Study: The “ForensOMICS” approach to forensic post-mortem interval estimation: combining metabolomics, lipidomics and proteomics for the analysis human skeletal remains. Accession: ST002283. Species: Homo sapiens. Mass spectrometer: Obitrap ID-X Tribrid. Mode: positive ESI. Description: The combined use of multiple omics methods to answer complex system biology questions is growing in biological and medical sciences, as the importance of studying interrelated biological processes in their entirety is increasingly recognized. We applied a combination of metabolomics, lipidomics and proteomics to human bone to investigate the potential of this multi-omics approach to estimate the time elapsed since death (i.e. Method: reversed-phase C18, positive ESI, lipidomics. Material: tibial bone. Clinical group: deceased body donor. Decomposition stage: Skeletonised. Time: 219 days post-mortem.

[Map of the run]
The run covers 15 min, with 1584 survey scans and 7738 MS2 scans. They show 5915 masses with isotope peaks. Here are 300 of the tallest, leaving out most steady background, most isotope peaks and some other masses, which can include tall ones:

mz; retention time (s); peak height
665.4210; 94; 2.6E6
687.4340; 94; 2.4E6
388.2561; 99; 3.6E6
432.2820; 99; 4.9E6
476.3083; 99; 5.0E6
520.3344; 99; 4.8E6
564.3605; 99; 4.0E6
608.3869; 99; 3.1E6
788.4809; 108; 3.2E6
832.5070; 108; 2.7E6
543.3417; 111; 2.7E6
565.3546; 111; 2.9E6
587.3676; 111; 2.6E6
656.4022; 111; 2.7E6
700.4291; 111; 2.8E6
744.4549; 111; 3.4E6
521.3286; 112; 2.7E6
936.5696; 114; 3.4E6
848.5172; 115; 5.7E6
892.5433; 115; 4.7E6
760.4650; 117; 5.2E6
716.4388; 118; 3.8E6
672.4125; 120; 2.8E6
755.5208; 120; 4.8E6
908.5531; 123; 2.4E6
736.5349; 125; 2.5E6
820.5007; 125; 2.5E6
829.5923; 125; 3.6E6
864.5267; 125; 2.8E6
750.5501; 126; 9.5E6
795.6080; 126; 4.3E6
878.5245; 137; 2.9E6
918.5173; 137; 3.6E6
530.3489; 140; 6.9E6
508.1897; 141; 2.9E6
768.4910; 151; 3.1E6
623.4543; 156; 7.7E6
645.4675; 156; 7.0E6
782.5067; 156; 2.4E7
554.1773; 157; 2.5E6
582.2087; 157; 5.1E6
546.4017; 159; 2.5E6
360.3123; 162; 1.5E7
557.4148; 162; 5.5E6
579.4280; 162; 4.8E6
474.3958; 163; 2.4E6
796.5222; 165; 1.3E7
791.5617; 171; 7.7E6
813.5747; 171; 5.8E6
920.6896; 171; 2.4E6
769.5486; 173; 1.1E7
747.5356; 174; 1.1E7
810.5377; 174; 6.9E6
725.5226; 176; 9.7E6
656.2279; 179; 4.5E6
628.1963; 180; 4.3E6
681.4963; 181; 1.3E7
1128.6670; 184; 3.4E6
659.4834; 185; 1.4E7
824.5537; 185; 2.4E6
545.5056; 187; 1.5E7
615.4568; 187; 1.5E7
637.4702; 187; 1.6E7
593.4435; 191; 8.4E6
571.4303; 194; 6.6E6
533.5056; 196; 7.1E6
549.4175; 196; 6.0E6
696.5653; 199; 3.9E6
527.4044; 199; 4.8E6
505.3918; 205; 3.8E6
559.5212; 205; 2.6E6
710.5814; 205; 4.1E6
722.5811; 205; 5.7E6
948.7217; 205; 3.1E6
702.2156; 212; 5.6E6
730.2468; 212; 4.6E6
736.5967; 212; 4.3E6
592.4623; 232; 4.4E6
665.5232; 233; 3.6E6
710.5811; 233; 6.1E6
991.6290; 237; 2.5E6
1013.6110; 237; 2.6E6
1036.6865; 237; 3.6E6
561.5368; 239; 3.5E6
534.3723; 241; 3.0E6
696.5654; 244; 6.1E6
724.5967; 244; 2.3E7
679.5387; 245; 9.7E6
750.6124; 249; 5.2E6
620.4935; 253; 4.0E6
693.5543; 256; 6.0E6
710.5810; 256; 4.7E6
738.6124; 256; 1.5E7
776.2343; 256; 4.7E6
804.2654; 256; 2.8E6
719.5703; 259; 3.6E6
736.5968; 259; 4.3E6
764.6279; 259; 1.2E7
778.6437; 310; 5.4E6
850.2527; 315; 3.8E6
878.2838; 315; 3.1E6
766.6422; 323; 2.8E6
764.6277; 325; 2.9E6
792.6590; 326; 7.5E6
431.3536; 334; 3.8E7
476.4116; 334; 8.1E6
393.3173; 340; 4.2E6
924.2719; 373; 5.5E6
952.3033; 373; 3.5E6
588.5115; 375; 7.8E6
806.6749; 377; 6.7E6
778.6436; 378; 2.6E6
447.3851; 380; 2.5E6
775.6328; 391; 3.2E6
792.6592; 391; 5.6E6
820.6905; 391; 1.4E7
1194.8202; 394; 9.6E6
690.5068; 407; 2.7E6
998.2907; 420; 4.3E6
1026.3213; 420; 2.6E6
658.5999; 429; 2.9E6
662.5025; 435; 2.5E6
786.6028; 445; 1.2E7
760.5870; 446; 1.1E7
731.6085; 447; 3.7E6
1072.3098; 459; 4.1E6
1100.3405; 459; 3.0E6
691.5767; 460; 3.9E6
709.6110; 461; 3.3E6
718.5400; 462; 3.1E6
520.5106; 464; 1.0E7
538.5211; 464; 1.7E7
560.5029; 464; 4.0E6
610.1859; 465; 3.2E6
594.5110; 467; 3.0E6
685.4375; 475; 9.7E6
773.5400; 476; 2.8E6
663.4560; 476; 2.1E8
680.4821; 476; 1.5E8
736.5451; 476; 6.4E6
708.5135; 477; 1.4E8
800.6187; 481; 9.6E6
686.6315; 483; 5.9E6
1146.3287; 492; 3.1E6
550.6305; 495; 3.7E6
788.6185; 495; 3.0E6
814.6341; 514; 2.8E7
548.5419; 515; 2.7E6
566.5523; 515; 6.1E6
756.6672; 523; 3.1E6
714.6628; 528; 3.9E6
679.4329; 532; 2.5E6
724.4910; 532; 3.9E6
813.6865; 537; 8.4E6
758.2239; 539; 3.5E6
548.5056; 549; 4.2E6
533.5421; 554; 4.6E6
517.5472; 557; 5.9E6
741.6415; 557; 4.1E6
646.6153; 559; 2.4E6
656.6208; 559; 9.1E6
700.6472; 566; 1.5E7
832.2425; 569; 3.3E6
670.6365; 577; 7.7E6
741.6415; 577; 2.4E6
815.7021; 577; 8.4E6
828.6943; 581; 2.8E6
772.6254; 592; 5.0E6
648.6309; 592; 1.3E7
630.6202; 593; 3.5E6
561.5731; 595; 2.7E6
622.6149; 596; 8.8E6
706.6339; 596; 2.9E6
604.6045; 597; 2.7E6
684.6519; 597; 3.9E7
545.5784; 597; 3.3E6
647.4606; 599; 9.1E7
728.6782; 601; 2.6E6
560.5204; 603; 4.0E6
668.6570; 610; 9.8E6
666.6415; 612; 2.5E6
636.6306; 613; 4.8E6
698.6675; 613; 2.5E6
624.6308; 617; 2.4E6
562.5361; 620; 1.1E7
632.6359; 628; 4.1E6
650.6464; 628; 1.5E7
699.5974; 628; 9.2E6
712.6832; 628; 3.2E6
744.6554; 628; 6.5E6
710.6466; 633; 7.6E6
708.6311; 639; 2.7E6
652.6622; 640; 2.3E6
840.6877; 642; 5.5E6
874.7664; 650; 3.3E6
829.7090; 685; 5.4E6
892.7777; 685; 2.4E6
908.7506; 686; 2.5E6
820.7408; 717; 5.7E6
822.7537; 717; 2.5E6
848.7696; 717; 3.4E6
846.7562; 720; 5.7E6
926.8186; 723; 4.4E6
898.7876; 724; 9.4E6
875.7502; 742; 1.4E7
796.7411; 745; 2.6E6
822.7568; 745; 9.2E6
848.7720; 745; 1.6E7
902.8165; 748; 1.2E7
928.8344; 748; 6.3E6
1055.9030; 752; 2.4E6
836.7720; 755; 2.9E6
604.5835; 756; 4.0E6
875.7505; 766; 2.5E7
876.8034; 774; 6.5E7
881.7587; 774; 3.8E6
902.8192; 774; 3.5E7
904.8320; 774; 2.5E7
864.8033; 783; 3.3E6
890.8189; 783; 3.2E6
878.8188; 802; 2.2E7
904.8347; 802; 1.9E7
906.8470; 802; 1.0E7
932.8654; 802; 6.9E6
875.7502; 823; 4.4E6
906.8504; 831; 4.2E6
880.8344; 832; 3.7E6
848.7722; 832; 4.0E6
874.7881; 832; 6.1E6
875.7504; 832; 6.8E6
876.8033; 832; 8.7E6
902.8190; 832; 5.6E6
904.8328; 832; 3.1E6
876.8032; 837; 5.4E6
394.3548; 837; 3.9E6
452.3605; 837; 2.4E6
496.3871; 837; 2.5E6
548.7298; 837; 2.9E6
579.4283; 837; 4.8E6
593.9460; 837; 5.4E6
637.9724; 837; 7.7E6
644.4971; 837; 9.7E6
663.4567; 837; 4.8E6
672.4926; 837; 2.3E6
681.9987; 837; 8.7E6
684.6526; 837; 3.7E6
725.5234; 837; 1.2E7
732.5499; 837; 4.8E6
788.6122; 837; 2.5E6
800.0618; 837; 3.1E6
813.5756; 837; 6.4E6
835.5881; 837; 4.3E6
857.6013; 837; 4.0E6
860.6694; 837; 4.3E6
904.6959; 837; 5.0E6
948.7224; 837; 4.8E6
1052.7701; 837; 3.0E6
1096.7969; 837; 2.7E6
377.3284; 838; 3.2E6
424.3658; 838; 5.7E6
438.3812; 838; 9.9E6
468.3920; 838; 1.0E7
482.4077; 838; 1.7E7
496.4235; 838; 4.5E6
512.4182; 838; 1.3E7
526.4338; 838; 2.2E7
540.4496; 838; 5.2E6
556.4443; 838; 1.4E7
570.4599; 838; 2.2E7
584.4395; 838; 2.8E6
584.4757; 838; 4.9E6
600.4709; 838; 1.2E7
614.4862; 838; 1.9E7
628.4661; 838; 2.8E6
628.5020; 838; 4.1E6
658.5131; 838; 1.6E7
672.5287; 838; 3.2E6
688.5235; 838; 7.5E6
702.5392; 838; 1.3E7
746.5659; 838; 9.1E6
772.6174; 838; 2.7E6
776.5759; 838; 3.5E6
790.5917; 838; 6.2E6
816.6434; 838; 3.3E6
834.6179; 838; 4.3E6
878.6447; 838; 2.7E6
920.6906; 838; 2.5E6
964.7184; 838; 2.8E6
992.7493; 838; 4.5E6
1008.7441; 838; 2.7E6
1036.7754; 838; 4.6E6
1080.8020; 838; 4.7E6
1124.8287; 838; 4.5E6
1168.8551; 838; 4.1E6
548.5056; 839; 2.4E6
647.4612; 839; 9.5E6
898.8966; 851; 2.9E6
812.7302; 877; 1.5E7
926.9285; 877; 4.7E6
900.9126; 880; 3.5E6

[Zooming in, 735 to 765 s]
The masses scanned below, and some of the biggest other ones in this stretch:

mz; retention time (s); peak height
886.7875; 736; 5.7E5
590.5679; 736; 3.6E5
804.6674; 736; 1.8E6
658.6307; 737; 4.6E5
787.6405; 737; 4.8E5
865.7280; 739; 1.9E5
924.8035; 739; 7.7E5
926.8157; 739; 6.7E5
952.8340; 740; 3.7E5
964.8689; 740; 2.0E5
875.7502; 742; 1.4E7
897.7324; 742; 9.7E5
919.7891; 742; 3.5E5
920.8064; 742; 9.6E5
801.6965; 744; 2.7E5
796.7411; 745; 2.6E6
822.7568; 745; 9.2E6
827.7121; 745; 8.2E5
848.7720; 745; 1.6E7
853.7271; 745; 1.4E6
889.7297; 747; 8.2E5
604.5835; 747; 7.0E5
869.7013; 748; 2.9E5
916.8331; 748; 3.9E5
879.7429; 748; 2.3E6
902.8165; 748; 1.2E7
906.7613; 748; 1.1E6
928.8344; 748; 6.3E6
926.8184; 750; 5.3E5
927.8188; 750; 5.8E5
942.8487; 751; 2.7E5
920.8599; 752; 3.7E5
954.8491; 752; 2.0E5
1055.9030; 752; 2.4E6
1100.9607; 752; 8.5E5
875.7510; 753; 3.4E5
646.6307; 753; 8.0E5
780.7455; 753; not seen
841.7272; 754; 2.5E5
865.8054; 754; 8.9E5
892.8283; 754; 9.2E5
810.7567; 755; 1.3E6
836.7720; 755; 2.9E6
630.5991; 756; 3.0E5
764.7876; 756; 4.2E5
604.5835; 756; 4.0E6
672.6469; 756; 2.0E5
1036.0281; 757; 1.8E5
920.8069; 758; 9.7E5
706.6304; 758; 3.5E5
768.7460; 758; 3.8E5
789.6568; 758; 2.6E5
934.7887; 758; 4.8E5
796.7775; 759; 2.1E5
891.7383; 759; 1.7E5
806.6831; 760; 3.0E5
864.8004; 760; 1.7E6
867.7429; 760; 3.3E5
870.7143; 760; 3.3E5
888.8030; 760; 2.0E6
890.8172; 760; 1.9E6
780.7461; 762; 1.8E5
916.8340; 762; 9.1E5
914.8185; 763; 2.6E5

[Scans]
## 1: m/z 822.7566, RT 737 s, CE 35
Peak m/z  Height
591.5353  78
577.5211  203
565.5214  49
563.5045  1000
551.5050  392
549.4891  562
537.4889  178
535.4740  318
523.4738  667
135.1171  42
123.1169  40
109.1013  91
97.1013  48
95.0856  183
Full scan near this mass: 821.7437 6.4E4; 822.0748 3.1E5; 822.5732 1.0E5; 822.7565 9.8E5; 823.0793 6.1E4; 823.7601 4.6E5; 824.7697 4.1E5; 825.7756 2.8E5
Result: [M+NH4]+ of TG 48:1, C51H96O6 (rule-based lipid annotation). Sum composition; the individual chains are not resolved.
Assigned peaks:
- 95.0856 C7H11+
- 97.1013 C7H13+
- 109.1013 C8H13+
- 123.1169 C9H15+
- 135.1171 C10H15+
- 523.4738 C33H63O4+
- 535.4740 C34H63O4+
- 537.4889 C34H65O4+
- 549.4891 C35H65O4+
- 551.5050 C35H67O4+
- 563.5045 C36H67O4+
- 565.5214 C36H69O4+
- 577.5211 C37H69O4+
- 591.5353 C38H71O4+

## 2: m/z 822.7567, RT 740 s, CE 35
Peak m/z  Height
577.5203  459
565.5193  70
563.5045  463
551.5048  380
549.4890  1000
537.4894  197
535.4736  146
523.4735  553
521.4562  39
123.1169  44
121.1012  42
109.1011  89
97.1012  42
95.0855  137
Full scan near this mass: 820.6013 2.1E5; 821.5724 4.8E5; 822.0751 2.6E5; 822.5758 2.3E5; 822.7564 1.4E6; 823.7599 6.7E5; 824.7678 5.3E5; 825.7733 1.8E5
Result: [M+NH4]+ of TG 48:1, C51H96O6 (rule-based lipid annotation).
Assigned peaks:
- 95.0855 C7H11+
- 97.1012 C7H13+
- 109.1011 C8H13+
- 121.1012 C9H13+
- 123.1169 C9H15+
- 523.4735 C33H63O4+
- 535.4736 C34H63O4+
- 537.4894 C34H65O4+
- 549.4890 C35H65O4+
- 551.5048 C35H67O4+
- 563.5045 C36H67O4+
- 565.5193 C36H69O4+
- 577.5203 C37H69O4+

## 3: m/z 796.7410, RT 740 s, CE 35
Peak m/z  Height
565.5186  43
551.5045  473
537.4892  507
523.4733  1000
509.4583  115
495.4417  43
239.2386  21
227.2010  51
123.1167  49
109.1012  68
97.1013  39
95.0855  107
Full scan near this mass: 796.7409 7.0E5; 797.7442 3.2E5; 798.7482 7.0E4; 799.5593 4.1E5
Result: Lipid: TG 46:0 (C49H94O6, [M+NH4]+).
Assigned peaks:
- 95.0855 C7H11+
- 109.1012 C8H13+
- 123.1167 C9H15+
- 227.2010 C14H27O2+
- 495.4417 C31H59O4+
- 509.4583 C32H61O4+
- 523.4733 C33H63O4+
- 537.4892 C34H65O4+
- 551.5045 C35H67O4+
- 565.5186 C36H69O4+

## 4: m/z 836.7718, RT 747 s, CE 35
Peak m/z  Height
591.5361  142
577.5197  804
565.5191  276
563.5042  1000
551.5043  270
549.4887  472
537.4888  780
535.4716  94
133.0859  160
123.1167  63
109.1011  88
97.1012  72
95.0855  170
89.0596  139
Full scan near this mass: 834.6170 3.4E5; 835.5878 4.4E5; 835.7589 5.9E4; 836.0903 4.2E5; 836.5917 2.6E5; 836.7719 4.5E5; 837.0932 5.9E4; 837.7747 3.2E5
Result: triacylglycerol; TG 49:1; C52H98O6; [M+NH4]+. Sum composition; the individual chains are not resolved.
Assigned peaks:
- 95.0855 C7H11+
- 97.1012 C7H13+
- 109.1011 C8H13+
- 123.1167 C9H15+
- 535.4716 C34H63O4+
- 537.4888 C34H65O4+
- 549.4887 C35H65O4+
- 551.5043 C35H67O4+
- 563.5042 C36H67O4+
- 565.5191 C36H69O4+
- 577.5197 C37H69O4+
- 591.5361 C38H71O4+

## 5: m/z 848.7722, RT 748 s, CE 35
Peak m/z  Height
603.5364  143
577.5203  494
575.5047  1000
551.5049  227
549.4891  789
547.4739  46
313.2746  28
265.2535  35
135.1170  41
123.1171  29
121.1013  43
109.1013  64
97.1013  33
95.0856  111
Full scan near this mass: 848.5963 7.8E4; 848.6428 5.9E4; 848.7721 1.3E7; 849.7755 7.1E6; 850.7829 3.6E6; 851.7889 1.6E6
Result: [M+NH4]+ of TG 50:2, C53H98O6 (rule-based lipid annotation).
Assigned peaks:
- 95.0856 C7H11+
- 109.1013 C8H13+
- 121.1013 C9H13+
- 135.1170 C10H15+
- 547.4739 C35H63O4+
- 549.4891 C35H65O4+
- 551.5049 C35H67O4+
- 575.5047 C37H67O4+
- 577.5203 C37H69O4+
- 603.5364 C39H71O4+

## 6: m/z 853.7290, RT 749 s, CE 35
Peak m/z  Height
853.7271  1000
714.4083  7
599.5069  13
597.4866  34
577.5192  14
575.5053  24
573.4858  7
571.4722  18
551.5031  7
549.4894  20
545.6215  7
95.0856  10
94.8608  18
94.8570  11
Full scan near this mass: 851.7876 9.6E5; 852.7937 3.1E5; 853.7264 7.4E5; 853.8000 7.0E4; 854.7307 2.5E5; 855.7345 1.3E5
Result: Elutes with scan 5, and the two masses fit one molecule, C53H98O6, as [M+NH4]+ there and [M+Na]+ here. The ion is then C53H98NaO6+.
Assigned peaks:
- 95.0856 C7H11+
- 549.4894 C35H65O4+
- 573.4858 C35H66NaO4+
- 575.5053 C37H67O4+
- 597.4866 C37H66NaO4+
- 853.7271 C53H98NaO6+ precursor

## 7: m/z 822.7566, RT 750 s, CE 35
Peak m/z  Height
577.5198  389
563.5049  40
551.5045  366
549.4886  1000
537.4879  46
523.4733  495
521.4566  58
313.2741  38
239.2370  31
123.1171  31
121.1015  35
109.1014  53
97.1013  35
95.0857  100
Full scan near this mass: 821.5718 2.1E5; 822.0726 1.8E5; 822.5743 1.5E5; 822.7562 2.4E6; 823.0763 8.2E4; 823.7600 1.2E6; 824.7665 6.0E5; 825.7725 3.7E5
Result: triacylglycerol; TG 48:1; C51H96O6; [M+NH4]+.
Assigned peaks:
- 95.0857 C7H11+
- 109.1014 C8H13+
- 521.4566 C33H61O4+
- 523.4733 C33H63O4+
- 537.4879 C34H65O4+
- 549.4886 C35H65O4+
- 551.5045 C35H67O4+
- 577.5198 C37H69O4+

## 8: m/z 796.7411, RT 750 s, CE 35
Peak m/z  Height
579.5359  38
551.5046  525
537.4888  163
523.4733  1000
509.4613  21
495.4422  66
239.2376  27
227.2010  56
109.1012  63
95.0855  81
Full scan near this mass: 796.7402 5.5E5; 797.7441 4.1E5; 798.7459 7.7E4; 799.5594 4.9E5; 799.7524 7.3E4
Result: Level 3: TG 46:0 | C49H94O6 | [M+NH4]+.
Assigned peaks:
- 95.0855 C7H11+
- 109.1012 C8H13+
- 227.2010 C14H27O2+
- 495.4422 C31H59O4+
- 523.4733 C33H63O4+
- 537.4888 C34H65O4+
- 551.5046 C35H67O4+

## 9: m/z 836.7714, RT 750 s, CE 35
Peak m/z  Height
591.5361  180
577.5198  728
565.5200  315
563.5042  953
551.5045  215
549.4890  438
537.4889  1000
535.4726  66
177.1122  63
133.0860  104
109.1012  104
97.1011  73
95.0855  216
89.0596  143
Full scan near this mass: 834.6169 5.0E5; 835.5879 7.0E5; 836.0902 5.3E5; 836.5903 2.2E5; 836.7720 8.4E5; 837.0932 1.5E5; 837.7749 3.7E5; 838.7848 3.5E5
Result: [M+NH4]+ of TG 49:1, C52H98O6 (rule-based lipid annotation). Only the total of carbons and double bonds is known.
Assigned peaks:
- 95.0855 C7H11+
- 97.1011 C7H13+
- 109.1012 C8H13+
- 535.4726 C34H63O4+
- 537.4889 C34H65O4+
- 549.4890 C35H65O4+
- 551.5045 C35H67O4+
- 563.5042 C36H67O4+
- 565.5200 C36H69O4+
- 577.5198 C37H69O4+
- 591.5361 C38H71O4+

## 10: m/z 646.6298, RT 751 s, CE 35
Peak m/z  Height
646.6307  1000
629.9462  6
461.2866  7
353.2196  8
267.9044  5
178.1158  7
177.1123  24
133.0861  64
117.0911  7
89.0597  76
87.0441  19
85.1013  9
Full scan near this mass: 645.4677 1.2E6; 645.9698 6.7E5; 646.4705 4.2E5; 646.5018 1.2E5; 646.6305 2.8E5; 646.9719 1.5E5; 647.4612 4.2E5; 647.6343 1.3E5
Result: Small ions: 117.0911 C6H13O2+, 89.0597 C4H9O2+, 87.0441 C4H7O2+, 85.1013 C6H13+. Commonly read as 89.0597 (polyethylene glycol unit), though other structures fit. No formula scored well. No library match. The spectrum may be mixed.

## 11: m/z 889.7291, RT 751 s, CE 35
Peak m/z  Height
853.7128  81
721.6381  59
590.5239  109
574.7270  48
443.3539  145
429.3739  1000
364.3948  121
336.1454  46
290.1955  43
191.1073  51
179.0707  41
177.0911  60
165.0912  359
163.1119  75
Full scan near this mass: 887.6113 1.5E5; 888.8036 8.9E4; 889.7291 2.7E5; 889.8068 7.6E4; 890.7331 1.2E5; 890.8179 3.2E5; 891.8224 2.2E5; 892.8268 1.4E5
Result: Best ion formula, uncertain: C58H97O6+. (p = 0.66).
Assigned peaks:
- 163.1119 C11H15O+
- 165.0912 C10H13O2+
- 177.0911 C11H13O2+
- 179.0707 C10H11O3+
- 191.1073 C12H15O2+
- 429.3739 C29H49O2+
- 443.3539 C29H47O3+

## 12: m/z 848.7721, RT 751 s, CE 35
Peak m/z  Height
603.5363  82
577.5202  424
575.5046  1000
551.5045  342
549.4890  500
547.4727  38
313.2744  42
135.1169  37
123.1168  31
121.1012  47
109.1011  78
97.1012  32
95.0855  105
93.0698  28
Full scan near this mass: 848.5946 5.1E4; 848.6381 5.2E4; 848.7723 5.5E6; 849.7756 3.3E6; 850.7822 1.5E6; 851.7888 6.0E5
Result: [M+NH4]+ of TG 50:2, C53H98O6 (rule-based lipid annotation). Sum composition; the individual chains are not resolved.
Assigned peaks:
- 95.0855 C7H11+
- 109.1011 C8H13+
- 121.1012 C9H13+
- 313.2744 C19H37O3+
- 549.4890 C35H65O4+
- 551.5045 C35H67O4+
- 575.5046 C37H67O4+
- 577.5202 C37H69O4+
- 603.5363 C39H71O4+

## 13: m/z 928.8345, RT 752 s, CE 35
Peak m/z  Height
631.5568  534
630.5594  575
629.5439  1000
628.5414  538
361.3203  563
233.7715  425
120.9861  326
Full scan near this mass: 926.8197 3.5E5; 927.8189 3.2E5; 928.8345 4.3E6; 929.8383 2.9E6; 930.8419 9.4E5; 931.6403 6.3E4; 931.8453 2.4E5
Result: Ion formula C59H110NO6+; adduct and structure open.

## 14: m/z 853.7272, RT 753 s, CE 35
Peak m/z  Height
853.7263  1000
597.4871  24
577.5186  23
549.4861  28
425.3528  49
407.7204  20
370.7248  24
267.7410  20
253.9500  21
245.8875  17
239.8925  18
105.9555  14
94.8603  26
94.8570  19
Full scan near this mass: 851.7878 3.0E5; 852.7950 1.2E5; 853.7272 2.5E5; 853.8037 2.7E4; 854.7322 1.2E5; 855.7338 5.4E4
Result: Elutes with scan 5, and together they fit one molecule, C53H98O6, as [M+NH4]+ there and [M+Na]+ here. So this ion is probably C53H98NaO6+.

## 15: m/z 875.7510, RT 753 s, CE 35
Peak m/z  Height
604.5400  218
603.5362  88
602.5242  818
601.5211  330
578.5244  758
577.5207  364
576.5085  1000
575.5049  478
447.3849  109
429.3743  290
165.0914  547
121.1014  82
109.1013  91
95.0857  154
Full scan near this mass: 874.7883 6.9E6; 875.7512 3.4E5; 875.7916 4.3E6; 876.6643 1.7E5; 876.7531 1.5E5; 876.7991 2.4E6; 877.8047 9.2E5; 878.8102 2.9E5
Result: Small ions: 165.0914 C10H13O2+, 121.1014 C9H13+, 109.1013 C8H13+, 95.0857 C7H11+. No formula scored well. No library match. The spectrum may be mixed.

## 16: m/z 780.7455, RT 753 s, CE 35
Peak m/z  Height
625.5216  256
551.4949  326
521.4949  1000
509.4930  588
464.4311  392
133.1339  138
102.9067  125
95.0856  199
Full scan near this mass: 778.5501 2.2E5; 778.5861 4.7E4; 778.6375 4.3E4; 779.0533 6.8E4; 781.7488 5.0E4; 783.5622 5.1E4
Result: Best ion formula, uncertain: C49H98NO5+.
Assigned peaks:
- 95.0856 C7H11+
- 509.4930 C33H65O3+
- 521.4949 C34H65O3+

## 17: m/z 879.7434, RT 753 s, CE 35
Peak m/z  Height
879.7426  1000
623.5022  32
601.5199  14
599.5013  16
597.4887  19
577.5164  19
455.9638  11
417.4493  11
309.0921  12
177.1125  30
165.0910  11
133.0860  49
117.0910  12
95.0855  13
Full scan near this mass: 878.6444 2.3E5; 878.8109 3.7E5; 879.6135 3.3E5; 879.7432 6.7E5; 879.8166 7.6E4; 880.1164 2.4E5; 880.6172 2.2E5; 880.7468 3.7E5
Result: Likely formula C55H100O6 ([M+Na]+, ion C55H100NaO6+). (p = 0.91) Likely class: Glycerolipids. A better scan would help confirm this. The spectrum may be mixed.
Assigned peaks:
- 95.0855 C7H11+
- 117.0910 C6H13O2+
- 165.0910 C10H13O2+
- 577.5164 C35H70NaO4+
- 597.4887 C39H65O4+
- 599.5013 C37H68NaO4+
- 601.5199 C39H69O4+
- 623.5022 C39H68NaO4+
- 879.7426 C55H100NaO6+ precursor

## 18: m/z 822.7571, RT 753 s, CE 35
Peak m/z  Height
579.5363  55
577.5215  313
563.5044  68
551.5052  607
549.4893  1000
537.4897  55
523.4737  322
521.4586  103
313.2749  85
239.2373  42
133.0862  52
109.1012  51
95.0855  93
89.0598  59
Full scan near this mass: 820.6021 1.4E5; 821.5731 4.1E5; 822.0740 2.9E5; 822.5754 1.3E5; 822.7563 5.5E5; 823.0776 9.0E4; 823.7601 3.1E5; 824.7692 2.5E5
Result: Level 3: TG 48:1 | C51H96O6 | [M+NH4]+. Sum composition; the individual chains are not resolved.
Assigned peaks:
- 95.0855 C7H11+
- 109.1012 C8H13+
- 239.2373 C16H31O+
- 313.2749 C19H37O3+
- 521.4586 C33H61O4+
- 523.4737 C33H63O4+
- 537.4897 C34H65O4+
- 549.4893 C35H65O4+
- 551.5052 C35H67O4+
- 563.5044 C36H67O4+
- 577.5215 C37H69O4+
- 579.5363 C37H71O4+

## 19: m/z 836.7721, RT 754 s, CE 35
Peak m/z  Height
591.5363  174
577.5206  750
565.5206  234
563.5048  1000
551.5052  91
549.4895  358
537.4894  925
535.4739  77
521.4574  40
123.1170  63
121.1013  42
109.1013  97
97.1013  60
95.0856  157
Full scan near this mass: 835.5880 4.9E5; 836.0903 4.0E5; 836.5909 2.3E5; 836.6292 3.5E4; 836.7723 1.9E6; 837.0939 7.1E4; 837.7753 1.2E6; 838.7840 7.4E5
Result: [M+NH4]+ of TG 49:1, C52H98O6 (rule-based lipid annotation).
Assigned peaks:
- 95.0856 C7H11+
- 97.1013 C7H13+
- 109.1013 C8H13+
- 121.1013 C9H13+
- 123.1170 C9H15+
- 521.4574 C33H61O4+
- 535.4739 C34H63O4+
- 537.4894 C34H65O4+
- 549.4895 C35H65O4+
- 551.5052 C35H67O4+
- 563.5048 C36H67O4+
- 565.5206 C36H69O4+
- 577.5206 C37H69O4+
- 591.5363 C38H71O4+

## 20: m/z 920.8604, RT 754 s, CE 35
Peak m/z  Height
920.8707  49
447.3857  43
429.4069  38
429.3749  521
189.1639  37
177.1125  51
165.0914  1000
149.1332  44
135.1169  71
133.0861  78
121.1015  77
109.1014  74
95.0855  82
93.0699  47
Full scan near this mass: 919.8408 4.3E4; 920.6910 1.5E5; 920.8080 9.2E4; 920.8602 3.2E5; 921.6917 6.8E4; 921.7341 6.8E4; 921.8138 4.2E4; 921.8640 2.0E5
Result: Small ions: 165.0914 C10H13O2+, 135.1169 C10H15+, 121.1015 C9H13+, 109.1014 C8H13+, 95.0855 C7H11+. No formula scored well. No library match.

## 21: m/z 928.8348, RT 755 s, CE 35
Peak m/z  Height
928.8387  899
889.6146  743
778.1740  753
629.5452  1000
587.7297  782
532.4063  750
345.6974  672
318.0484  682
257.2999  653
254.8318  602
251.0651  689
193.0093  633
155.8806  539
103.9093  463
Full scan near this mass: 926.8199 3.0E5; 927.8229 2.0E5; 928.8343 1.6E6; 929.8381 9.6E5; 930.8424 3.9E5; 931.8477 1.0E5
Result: Best ion formula, uncertain: C59H110NO6+. Much of the strong signal is not assigned to this ion.

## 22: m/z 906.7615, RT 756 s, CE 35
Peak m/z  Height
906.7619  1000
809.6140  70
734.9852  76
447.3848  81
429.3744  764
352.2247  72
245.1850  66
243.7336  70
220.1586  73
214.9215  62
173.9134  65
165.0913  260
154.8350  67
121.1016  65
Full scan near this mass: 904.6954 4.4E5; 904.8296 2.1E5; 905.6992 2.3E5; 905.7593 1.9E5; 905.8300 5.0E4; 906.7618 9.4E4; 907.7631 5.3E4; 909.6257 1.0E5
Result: Best ion formula, uncertain: C55H102NO8+.

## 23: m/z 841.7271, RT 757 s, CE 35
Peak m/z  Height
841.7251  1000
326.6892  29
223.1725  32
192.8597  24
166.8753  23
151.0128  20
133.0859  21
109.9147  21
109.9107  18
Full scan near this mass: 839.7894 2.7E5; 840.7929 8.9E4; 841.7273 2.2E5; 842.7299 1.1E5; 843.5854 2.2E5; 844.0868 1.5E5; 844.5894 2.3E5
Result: Comes out with scan 4, and together they fit one molecule, C52H98O6, as [M+NH4]+ there and [M+Na]+ here. The ion is then C52H98NaO6+.

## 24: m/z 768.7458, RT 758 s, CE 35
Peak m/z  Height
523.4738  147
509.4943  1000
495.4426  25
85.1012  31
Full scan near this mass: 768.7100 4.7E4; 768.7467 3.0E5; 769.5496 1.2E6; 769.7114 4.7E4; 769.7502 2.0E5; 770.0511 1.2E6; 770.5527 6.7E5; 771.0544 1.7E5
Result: Likely formula C48H94O5 ([M+NH4]+, ion C48H98NO5+). (p = 0.99). Likely class: Glycerolipids.
Assigned peaks:
- 509.4943 C33H65O3+

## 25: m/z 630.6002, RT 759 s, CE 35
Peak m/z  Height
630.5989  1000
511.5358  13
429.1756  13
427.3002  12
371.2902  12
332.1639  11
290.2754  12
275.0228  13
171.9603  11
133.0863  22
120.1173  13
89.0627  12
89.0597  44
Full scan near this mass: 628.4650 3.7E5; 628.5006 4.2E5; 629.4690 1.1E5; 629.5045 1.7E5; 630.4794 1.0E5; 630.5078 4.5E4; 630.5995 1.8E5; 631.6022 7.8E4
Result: Small ions: 89.0597 C4H9O2+. Commonly read as 89.0597 (polyethylene glycol unit), though other structures fit. No formula scored well. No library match.

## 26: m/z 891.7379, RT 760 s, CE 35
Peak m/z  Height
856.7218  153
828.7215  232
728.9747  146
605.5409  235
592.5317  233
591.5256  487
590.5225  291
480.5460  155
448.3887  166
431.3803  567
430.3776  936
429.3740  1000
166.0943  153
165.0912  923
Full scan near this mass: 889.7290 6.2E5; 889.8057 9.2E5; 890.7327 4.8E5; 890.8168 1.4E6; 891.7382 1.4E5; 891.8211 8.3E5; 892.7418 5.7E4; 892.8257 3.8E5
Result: No formula scored well. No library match. The spectrum may be mixed.

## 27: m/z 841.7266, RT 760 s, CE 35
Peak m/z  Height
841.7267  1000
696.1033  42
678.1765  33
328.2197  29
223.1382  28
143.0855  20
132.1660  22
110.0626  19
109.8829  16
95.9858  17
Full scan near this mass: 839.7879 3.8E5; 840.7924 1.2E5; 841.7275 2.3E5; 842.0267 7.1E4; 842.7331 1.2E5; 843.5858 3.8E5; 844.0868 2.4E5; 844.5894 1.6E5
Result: This mass peaks at the same time as that of scan 4, and the two masses fit one molecule, C52H98O6, as [M+NH4]+ there and [M+Na]+ here. The ion is then C52H98NaO6+.

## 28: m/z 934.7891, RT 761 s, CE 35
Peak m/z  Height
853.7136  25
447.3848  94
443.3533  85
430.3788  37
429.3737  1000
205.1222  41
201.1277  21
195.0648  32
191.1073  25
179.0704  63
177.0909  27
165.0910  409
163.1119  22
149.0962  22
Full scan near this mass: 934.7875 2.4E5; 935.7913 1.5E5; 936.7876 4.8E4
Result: [M+NH4]+ of C60H100O6; a weak lead is Cc1c(C)c2c(c(C)c1O)CC(CC(=O)OC1Cc3c(C)c(O)c(C)c(C)c3OC1(C)CCCC(C)CCCC(C)CCCC(C)C)C(C)(CCCC(C)CCCC(C)CCCC(C)C)O2 or something close to it. (p = 0.51). Likely class: Prenol lipids.
Assigned peaks:
- 165.0910 C10H13O2+
- 179.0704 C10H11O3+
- 205.1222 C13H17O2+
- 429.3737 C29H49O2+
- 443.3533 C29H47O3+
- 447.3848 C29H51O3+
Possible structures for C60H100O6 [M+NH4]+ (probability):
- 0.45 Cc1c(C)c2c(c(C)c1O)CC(CC(=O)OC1Cc3c(C)c(O)c(C)c(C)c3OC1(C)CCCC(C)CCCC(C)CCCC(C)C)C(C)(CCCC(C)CCCC(C)CCCC(C)C)O2
- 0.55 none of these

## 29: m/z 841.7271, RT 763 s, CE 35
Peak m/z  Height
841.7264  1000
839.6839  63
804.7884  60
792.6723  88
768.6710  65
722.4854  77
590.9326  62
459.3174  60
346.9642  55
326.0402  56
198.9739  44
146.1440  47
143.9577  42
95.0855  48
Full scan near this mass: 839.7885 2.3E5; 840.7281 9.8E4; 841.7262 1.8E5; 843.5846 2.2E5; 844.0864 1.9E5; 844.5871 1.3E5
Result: This mass peaks at the same time as that of scan 4, and together they fit one molecule, C52H98O6, as [M+NH4]+ there and [M+Na]+ here. Without that clue: Best ion formula, uncertain: C54H97O6+. A better scan would help confirm this.

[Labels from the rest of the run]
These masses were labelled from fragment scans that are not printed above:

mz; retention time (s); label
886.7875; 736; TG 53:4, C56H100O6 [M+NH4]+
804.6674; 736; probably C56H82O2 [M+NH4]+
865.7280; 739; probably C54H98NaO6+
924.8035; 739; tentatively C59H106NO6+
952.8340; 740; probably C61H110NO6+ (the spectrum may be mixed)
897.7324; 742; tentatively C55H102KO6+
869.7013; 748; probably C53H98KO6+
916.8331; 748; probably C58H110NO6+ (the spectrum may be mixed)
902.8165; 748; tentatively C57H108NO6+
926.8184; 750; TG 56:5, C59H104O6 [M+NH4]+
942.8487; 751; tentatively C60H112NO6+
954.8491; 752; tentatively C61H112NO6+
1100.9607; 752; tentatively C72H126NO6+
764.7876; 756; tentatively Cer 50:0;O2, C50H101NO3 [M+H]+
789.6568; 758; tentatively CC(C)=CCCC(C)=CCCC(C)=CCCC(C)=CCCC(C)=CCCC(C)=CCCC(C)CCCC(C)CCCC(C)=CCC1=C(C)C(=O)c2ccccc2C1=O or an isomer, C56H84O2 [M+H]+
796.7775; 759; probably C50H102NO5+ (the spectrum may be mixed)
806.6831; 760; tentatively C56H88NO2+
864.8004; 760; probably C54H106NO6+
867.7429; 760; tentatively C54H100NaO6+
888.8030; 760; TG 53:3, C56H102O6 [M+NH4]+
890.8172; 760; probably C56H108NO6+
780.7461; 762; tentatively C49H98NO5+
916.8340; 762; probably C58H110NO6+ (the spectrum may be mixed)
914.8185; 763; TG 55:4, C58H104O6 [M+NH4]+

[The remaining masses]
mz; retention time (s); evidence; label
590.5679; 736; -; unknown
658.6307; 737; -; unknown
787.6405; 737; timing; probably [M+H]+ of the molecule that gives 804.6674 (C56H82O2)
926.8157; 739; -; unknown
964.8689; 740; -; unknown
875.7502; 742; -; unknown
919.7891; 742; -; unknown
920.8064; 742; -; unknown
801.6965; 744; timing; probably [M+Na]+ of the molecule that gives 796.7411 (TG 46:0)
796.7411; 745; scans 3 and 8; TG 46:0, C49H94O6 [M+NH4]+
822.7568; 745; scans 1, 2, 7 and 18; TG 48:1, C51H96O6 [M+NH4]+
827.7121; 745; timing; probably [M+Na]+ of the molecule that gives 822.7568 (TG 48:1)
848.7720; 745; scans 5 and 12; TG 50:2, C53H98O6 [M+NH4]+
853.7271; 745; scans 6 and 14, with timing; probably [M+Na]+ of the molecule that gives 848.7720 (TG 50:2)
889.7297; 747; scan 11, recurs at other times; tentatively C58H97O6+ (perhaps background, or a peak's tail)
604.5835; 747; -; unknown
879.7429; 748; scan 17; probably C55H100O6 [M+Na]+ (the spectrum may be mixed)
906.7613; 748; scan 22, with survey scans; probably an isotope peak of 905.7585
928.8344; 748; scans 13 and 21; probably C59H110NO6+
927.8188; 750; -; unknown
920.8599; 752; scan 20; unknown
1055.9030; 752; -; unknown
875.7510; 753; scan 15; unknown
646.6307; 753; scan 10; unknown
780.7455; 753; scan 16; tentatively C49H98NO5+ (not in the survey scan, so doubtful)
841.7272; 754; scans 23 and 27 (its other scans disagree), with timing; probably [M+Na]+ of the molecule that gives 836.7720 (TG 49:1)
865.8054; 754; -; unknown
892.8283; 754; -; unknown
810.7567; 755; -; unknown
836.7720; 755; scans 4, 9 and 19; TG 49:1, C52H98O6 [M+NH4]+
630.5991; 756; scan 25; unknown
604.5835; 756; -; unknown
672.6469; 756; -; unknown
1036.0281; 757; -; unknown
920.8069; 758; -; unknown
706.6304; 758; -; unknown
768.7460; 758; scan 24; probably C48H94O5 [M+NH4]+
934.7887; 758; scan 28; tentatively Cc1c(C)c2c(c(C)c1O)CC(CC(=O)OC1Cc3c(C)c(O)c(C)c(C)c3OC1(C)CCCC(C)CCCC(C)CCCC(C)C)C(C)(CCCC(C)CCCC(C)CCCC(C)C)O2 or an isomer, C60H100O6 [M+NH4]+
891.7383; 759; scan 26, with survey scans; probably an isotope peak of 889.7294
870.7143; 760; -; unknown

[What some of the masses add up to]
- At 736 s, 2 masses probably come from one molecule, C56H82O2: 804.6674 [M+NH4]+ and 787.6405 [M+H]+.
- At 745 s, 2 masses probably come from one molecule, TG 50:2 (C53H98O6): 848.7720 [M+NH4]+ and 853.7271 [M+Na]+.
- At 745 s, 2 masses probably come from one molecule, TG 48:1 (C51H96O6): 822.7568 [M+NH4]+ and 827.7121 [M+Na]+.
- At 745 s, 2 masses probably come from one molecule, TG 46:0 (C49H94O6): 796.7411 [M+NH4]+ and 801.6965 [M+Na]+.
- At 755 s, 2 masses probably come from one molecule, TG 49:1 (C52H98O6): 836.7720 [M+NH4]+ and 841.7272 [M+Na]+.